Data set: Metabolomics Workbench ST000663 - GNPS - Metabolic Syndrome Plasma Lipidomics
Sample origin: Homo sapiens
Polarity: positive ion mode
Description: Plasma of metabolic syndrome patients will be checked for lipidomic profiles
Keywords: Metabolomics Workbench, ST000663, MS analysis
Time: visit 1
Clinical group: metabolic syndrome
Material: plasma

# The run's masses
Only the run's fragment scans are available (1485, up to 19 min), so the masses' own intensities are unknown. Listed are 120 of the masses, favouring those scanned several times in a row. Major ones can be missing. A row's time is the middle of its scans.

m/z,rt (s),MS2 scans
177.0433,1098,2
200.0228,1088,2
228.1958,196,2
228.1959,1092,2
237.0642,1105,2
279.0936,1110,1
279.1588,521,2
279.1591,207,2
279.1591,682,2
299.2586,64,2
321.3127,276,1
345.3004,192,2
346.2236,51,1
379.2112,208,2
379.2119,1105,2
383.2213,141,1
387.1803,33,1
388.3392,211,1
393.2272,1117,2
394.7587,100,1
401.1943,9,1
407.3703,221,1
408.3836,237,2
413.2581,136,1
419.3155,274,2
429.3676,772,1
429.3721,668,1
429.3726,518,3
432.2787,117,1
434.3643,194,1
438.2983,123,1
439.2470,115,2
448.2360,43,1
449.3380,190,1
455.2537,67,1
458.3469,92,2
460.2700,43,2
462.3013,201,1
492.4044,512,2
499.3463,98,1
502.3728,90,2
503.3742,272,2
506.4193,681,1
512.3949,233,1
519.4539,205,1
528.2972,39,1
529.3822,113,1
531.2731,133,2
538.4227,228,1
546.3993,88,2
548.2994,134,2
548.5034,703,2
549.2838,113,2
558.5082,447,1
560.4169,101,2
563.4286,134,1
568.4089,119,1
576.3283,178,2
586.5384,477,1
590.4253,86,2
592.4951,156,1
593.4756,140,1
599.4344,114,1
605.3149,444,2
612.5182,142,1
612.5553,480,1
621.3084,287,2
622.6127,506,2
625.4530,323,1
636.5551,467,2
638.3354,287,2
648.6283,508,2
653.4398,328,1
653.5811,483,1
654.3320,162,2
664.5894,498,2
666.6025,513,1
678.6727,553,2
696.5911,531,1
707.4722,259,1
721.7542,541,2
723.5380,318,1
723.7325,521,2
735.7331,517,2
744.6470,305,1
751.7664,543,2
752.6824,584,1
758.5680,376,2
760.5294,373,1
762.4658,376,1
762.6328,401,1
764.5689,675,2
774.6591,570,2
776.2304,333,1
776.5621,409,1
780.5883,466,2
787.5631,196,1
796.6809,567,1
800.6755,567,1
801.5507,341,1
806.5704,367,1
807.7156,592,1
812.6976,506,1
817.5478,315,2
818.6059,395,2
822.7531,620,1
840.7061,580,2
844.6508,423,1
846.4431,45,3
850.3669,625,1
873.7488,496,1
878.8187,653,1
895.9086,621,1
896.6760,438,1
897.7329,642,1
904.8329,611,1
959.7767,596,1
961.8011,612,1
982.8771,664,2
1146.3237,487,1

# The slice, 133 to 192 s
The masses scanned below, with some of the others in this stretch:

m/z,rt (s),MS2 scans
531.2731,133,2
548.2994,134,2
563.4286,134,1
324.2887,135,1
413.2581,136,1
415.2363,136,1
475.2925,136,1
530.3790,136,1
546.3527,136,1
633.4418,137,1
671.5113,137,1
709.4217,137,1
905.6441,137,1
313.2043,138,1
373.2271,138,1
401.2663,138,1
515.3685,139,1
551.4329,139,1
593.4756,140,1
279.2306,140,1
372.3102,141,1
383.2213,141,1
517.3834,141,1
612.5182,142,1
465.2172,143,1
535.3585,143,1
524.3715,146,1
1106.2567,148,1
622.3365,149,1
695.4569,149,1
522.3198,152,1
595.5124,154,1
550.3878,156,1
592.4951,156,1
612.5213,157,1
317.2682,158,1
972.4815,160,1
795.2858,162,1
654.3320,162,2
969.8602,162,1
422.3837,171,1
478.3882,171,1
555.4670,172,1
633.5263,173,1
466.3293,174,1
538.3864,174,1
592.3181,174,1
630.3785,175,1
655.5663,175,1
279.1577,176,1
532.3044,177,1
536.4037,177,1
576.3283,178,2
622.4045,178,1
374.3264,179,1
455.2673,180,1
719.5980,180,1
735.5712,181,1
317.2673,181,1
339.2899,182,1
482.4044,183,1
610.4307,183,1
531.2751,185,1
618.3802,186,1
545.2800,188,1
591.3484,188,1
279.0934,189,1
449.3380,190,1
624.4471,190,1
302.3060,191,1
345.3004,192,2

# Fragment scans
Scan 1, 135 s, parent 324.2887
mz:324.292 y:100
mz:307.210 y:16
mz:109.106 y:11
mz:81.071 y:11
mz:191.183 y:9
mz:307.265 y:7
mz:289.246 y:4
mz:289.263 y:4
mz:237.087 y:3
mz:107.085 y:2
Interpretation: Best ion formula, uncertain: C20H38NO2+.

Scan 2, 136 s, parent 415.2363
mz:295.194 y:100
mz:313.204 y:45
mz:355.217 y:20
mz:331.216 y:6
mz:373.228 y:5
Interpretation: Candidate ion formulas, none certain: C18H41O6P2+, score 0.17; C27H31N2O2+, score 0.10. Neutral losses: C2H4O2 to 355.217.

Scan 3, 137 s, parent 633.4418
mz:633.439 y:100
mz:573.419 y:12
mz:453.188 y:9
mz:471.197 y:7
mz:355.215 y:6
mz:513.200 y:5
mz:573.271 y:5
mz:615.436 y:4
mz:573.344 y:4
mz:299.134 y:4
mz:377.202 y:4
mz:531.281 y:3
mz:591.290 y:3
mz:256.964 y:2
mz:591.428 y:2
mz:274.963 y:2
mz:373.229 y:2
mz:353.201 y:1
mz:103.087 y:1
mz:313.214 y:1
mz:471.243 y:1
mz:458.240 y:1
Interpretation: Neutral losses: C2H4O2 to 573.419. Fragments with one fitting formula: 103.087 C4H11N2O+.

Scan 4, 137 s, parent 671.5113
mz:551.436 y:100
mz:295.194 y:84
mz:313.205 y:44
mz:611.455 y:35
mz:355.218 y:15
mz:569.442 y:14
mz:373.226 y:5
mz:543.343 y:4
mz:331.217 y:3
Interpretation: Candidate ion formulas, none certain: C37H72N2O6P+, score 0.18.

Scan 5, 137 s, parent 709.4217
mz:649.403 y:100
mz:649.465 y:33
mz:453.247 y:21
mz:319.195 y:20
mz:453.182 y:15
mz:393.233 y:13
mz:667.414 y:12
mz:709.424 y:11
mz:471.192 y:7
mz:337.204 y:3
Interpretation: Neutral losses: C2H2O to 667.414, C2H4O2 to 649.403.

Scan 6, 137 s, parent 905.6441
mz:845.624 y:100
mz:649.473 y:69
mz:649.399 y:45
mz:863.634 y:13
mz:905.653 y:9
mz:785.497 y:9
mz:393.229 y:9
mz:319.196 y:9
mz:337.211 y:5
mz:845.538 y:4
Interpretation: Neutral losses: C2H2O to 863.634, C2H4O2 to 845.624.

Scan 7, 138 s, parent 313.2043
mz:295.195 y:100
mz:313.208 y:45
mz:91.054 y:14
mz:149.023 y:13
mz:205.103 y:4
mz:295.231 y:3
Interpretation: Candidate ion formulas, none certain: C16H30N2O2P+, score 0.50. Top candidate: [M+H]+ of C16H29N2O2P. Neutral losses: H2O to 295.195. Fragments with one fitting formula: 91.054 C7H7+.

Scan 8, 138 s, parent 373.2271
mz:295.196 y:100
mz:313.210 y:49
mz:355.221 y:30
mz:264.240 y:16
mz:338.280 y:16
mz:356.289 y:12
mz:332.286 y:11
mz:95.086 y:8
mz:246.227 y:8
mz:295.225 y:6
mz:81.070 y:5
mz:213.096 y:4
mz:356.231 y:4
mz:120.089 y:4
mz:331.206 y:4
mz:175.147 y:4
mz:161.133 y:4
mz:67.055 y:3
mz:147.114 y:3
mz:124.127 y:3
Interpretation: Fragments with one fitting formula: 95.086 C7H11+, 81.070 C6H9+.

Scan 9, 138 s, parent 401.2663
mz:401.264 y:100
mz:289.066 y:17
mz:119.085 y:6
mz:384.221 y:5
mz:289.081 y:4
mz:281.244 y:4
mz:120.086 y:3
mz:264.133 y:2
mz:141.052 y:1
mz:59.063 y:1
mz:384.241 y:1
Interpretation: Best ion formula, uncertain: C23H38NaO4+. Another ion of the same compound would help confirm this.

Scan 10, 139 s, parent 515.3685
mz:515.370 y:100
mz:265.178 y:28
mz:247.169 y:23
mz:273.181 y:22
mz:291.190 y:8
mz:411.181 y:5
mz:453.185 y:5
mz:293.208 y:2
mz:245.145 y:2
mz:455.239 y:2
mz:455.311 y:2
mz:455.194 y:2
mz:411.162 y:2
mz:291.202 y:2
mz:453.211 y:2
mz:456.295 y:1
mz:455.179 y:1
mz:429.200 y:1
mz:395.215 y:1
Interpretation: Best ion formula, uncertain: C30H52NaO5+. This scan alone may not settle the call. Estimated probability 0.73.
Peak formulas, by exact mass: m/z 247.169 C16H23O2+; m/z 265.178 C14H26NaO3+; m/z 293.208 C16H30NaO3+; m/z 455.311 C27H44NaO4+ (loss of C3H8O); m/z 515.370 precursor

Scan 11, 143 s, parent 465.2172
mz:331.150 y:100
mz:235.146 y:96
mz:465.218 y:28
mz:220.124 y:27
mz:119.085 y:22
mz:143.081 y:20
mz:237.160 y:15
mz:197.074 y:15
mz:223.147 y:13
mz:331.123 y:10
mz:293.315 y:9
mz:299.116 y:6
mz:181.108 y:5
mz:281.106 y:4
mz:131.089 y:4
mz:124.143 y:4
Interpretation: Fragments with one fitting formula: 143.081 C6H11N2O2+, 119.085 C9H11+.

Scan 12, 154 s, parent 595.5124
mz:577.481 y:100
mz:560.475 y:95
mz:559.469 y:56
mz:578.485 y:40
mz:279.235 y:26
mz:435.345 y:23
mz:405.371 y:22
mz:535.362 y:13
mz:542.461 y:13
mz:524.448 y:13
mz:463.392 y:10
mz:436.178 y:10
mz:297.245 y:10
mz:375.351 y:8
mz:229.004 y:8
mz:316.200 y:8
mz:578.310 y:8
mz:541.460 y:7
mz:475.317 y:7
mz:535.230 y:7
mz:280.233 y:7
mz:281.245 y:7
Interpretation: Candidate ion formulas, none certain: C34H67N4O4+, score 0.10. Neutral losses: H2O + NH3 to 560.475.

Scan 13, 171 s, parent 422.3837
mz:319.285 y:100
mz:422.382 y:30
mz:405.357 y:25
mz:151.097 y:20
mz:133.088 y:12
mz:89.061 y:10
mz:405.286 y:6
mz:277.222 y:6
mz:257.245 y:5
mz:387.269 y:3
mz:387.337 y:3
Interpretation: Likely formula C23H48O5 ([M+NH4]+, ion C23H52NO5+). Estimated probability 0.96.
Peak formulas, by exact mass: m/z 151.097 C6H15O4+; m/z 319.285 C18H39O4+; m/z 405.357 C23H49O5+ (loss of NH3); m/z 422.382 precursor

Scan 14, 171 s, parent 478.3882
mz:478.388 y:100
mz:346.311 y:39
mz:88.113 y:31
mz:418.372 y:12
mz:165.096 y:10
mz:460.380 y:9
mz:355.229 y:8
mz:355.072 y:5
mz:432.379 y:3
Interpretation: The ion is C29H52NO4+. Estimated probability 0.97.
Peak formulas, by exact mass: m/z 88.113 C5H14N+; m/z 346.311 C23H40NO+; m/z 460.380 C29H50NO3+ (loss of H2O); m/z 478.388 precursor

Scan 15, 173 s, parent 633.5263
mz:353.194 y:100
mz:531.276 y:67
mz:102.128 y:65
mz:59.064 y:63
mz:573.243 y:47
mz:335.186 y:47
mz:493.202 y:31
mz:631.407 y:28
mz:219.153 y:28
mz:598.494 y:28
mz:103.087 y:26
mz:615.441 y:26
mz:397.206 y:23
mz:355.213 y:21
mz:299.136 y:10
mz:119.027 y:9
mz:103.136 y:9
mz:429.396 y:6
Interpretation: Fragments with one fitting formula: 103.087 C4H11N2O+, 102.128 C6H16N+.

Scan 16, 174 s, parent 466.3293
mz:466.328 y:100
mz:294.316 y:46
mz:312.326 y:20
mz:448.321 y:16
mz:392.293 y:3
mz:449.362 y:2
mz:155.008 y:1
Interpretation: Likely formula C23H48NO6P ([M+H]+, ion C23H49NO6P+). Estimated probability 0.98. Class: Glycerophospholipids.
Peak formulas, by exact mass: m/z 294.316 C20H40N+; m/z 312.326 C20H42NO+; m/z 392.293 C20H43NO4P+ (loss of C3H6O2); m/z 448.321 C23H47NO5P+ (loss of H2O); m/z 466.328 precursor

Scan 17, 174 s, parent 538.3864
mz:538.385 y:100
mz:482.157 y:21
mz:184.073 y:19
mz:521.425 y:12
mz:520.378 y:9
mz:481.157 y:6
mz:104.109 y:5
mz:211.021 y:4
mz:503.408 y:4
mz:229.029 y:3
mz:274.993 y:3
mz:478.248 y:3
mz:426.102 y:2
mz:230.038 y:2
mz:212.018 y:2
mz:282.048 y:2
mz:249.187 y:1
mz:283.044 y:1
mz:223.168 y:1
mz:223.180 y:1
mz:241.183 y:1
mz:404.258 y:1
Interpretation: LPC 19:0, C27H56NO7P, [M+H]+; lysophosphatidylcholine by its class-specific fragments. Branching and the place of the chain on the backbone are not determined.
Peak formulas, by exact mass: m/z 184.073 C5H15NO4P+; m/z 223.168 C14H23O2+; m/z 249.187 C16H25O2+; m/z 520.378 C27H55NO6P+ (loss of H2O); m/z 538.385 precursor

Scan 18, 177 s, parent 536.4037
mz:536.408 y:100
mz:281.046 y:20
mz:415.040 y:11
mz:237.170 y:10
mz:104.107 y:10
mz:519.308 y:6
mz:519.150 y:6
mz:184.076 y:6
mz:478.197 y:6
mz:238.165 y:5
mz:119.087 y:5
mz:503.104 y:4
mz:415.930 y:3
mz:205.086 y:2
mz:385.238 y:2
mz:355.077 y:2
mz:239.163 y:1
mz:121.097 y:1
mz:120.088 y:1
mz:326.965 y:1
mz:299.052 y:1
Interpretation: Best ion formula, uncertain: C28H59NO6P+. This scan alone may not settle the call.

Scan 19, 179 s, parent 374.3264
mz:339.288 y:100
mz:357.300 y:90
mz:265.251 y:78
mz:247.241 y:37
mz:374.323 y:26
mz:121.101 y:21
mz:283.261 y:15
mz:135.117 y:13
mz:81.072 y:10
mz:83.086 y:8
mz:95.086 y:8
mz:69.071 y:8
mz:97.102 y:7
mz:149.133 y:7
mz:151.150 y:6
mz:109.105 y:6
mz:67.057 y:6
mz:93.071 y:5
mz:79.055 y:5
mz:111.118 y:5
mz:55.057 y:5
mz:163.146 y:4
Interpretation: Lipid MG 18:1 (C21H40O4, [M+NH4]+); chains and positions are not fixed. Estimated probability 0.91.
Peak formulas, by exact mass: m/z 79.055 C6H7+; m/z 83.086 C6H11+; m/z 93.071 C7H9+; m/z 95.086 C7H11+; m/z 97.102 C7H13+; m/z 121.101 C9H13+; m/z 135.117 C10H15+; m/z 149.133 C11H17+; m/z 247.241 C18H31+; m/z 265.251 C18H33O+; m/z 339.288 C21H39O3+ (loss of H2O + NH3); m/z 357.300 C21H41O4+ (loss of NH3); m/z 374.323 precursor

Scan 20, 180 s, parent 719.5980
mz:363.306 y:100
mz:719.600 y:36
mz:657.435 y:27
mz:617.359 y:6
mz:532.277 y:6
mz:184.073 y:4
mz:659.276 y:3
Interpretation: Candidate ion formulas, none certain: C48H79O4+, score 0.22.

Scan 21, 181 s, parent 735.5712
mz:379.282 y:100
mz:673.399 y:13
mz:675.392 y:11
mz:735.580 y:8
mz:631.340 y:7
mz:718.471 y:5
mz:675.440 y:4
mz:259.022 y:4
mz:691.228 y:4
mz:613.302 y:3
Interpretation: Comes out with scan 19, and the two masses fit one molecule, C21H40O4, as [M+NH4]+ there and [2M+Na]+ here. Likely the lipid MG 18:1 (C21H40O4, [2M+Na]+). Another ion of the same compound would help confirm this. Estimated probability 0.72.

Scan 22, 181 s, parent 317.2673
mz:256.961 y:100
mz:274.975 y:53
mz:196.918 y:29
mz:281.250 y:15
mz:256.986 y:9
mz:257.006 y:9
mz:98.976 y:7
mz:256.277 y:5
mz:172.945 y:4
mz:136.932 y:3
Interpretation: Likely formula C18H36O4 ([M+H]+, ion C18H37O4+). Some main peaks are unassigned, so the spectrum may be mixed.

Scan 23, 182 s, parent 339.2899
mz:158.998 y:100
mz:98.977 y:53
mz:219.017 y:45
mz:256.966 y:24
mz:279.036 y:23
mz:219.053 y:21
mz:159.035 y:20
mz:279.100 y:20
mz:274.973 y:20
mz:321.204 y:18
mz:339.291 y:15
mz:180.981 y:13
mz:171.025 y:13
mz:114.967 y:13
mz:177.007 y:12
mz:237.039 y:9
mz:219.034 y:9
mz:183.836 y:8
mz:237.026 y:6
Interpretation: Best ion formula, uncertain: C21H39O3+. Possibly formed in the source. Some main peaks are unassigned, so the spectrum may be mixed.

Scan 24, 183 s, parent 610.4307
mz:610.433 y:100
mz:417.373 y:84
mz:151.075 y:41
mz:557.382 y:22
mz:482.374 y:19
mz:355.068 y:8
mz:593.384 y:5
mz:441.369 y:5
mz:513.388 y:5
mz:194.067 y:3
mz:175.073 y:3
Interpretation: Likely formula C34H56O8 ([M+NH4]+, ion C34H60NO8+). Estimated probability 0.98. Class: Prenol lipids.
Peak formulas, by exact mass: m/z 151.075 C9H11O2+; m/z 417.373 C28H49O2+; m/z 482.374 C32H50O3+•; m/z 557.382 C34H53O6+ (loss of 2 H2O + NH3); m/z 610.433 precursor
Candidates for C34H56O8 [M+NH4]+, with the chance of each: 0.19 Cc1c(OC2OC(C(=O)O)C(O)C(O)C2O)cc2c(c1C)OC(C)(CCCC(C)CCCC(C)CCCC(C)C)CC2 (in silico); 0.81 none of these

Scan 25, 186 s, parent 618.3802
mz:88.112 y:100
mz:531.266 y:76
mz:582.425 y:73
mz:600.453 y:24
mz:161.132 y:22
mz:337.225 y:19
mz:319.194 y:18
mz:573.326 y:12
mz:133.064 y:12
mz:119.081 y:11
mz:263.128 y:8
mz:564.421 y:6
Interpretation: Neutral losses: C2H7N to 573.326. Fragments with one fitting formula: 119.081 C4H11N2O2+, 88.112 C5H14N+.

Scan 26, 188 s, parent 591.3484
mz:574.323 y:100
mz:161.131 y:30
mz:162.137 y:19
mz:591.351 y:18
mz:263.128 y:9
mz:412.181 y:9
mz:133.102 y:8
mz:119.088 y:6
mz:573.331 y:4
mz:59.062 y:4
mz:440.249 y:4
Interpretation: Neutral losses: NH3 to 574.323. Fragments with one fitting formula: 133.102 C10H13+.

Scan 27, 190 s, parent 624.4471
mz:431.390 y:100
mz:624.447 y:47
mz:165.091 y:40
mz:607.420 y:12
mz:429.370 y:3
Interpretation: The ion is C35H62NO8+. Estimated probability 1.00. Class: Prenol lipids.
Peak formulas, by exact mass: m/z 165.091 C10H13O2+; m/z 431.390 C29H51O2+; m/z 607.420 C35H59O8+ (loss of NH3); m/z 624.447 precursor

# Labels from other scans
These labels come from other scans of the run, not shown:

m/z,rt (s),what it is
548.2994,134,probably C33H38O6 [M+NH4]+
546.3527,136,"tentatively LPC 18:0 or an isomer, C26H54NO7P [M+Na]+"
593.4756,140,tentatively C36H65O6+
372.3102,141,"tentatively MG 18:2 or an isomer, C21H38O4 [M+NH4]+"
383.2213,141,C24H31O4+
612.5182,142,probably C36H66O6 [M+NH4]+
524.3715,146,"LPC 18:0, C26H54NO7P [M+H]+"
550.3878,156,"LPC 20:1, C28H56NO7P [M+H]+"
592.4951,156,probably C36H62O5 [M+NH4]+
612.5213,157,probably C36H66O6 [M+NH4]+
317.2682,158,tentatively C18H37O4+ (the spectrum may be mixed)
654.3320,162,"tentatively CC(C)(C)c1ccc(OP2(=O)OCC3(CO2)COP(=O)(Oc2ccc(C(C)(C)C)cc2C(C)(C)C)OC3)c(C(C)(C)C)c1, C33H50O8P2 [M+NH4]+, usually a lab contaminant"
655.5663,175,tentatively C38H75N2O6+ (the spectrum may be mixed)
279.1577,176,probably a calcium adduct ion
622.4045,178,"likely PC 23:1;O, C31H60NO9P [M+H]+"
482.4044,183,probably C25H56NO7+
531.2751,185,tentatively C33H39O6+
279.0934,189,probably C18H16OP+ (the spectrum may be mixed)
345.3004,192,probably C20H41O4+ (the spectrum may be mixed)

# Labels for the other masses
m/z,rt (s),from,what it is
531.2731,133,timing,probably [M+H]+ of the molecule that gives 548.2994 (C33H38O6)
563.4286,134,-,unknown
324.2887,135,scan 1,tentatively C20H38NO2+
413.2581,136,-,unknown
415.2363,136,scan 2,unknown
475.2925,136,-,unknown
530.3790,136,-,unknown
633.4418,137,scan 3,unknown
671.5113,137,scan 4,unknown
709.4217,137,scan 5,unknown
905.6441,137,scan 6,unknown
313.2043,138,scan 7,unknown
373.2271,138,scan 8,unknown
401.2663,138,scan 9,tentatively C23H38NaO4+
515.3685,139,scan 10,tentatively C30H52NaO5+
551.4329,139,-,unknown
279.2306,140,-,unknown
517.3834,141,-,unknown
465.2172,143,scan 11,unknown
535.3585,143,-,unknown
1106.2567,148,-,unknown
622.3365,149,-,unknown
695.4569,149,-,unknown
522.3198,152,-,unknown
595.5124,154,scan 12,unknown
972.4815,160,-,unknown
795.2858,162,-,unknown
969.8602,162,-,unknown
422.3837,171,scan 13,probably C23H48O5 [M+NH4]+
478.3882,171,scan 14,C29H52NO4+
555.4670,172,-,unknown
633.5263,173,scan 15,unknown
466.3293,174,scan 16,probably C23H48NO6P [M+H]+
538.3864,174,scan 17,"LPC 19:0, C27H56NO7P [M+H]+"
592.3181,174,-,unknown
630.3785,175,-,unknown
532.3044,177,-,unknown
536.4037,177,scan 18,tentatively C28H59NO6P+
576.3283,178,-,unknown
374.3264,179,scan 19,"MG 18:1, C21H40O4 [M+NH4]+"
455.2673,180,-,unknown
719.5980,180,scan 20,unknown
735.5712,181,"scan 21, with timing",probably [2M+Na]+ of the molecule that gives 374.3264 (MG 18:1)
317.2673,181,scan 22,probably C18H36O4 [M+H]+ (the spectrum may be mixed)
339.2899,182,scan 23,tentatively C21H39O3+ (the spectrum may be mixed)
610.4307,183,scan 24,probably C34H56O8 [M+NH4]+
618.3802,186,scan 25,unknown
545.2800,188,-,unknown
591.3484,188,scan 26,unknown
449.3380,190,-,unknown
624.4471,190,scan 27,C35H62NO8+
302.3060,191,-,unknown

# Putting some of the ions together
- At 134 s, 2 masses probably come from one molecule, C33H38O6: 548.2994 [M+NH4]+ and 531.2731 [M+H]+.
- At 179 s, 2 masses probably come from one molecule, MG 18:1 (C21H40O4): 374.3264 [M+NH4]+ and 735.5712 [2M+Na]+.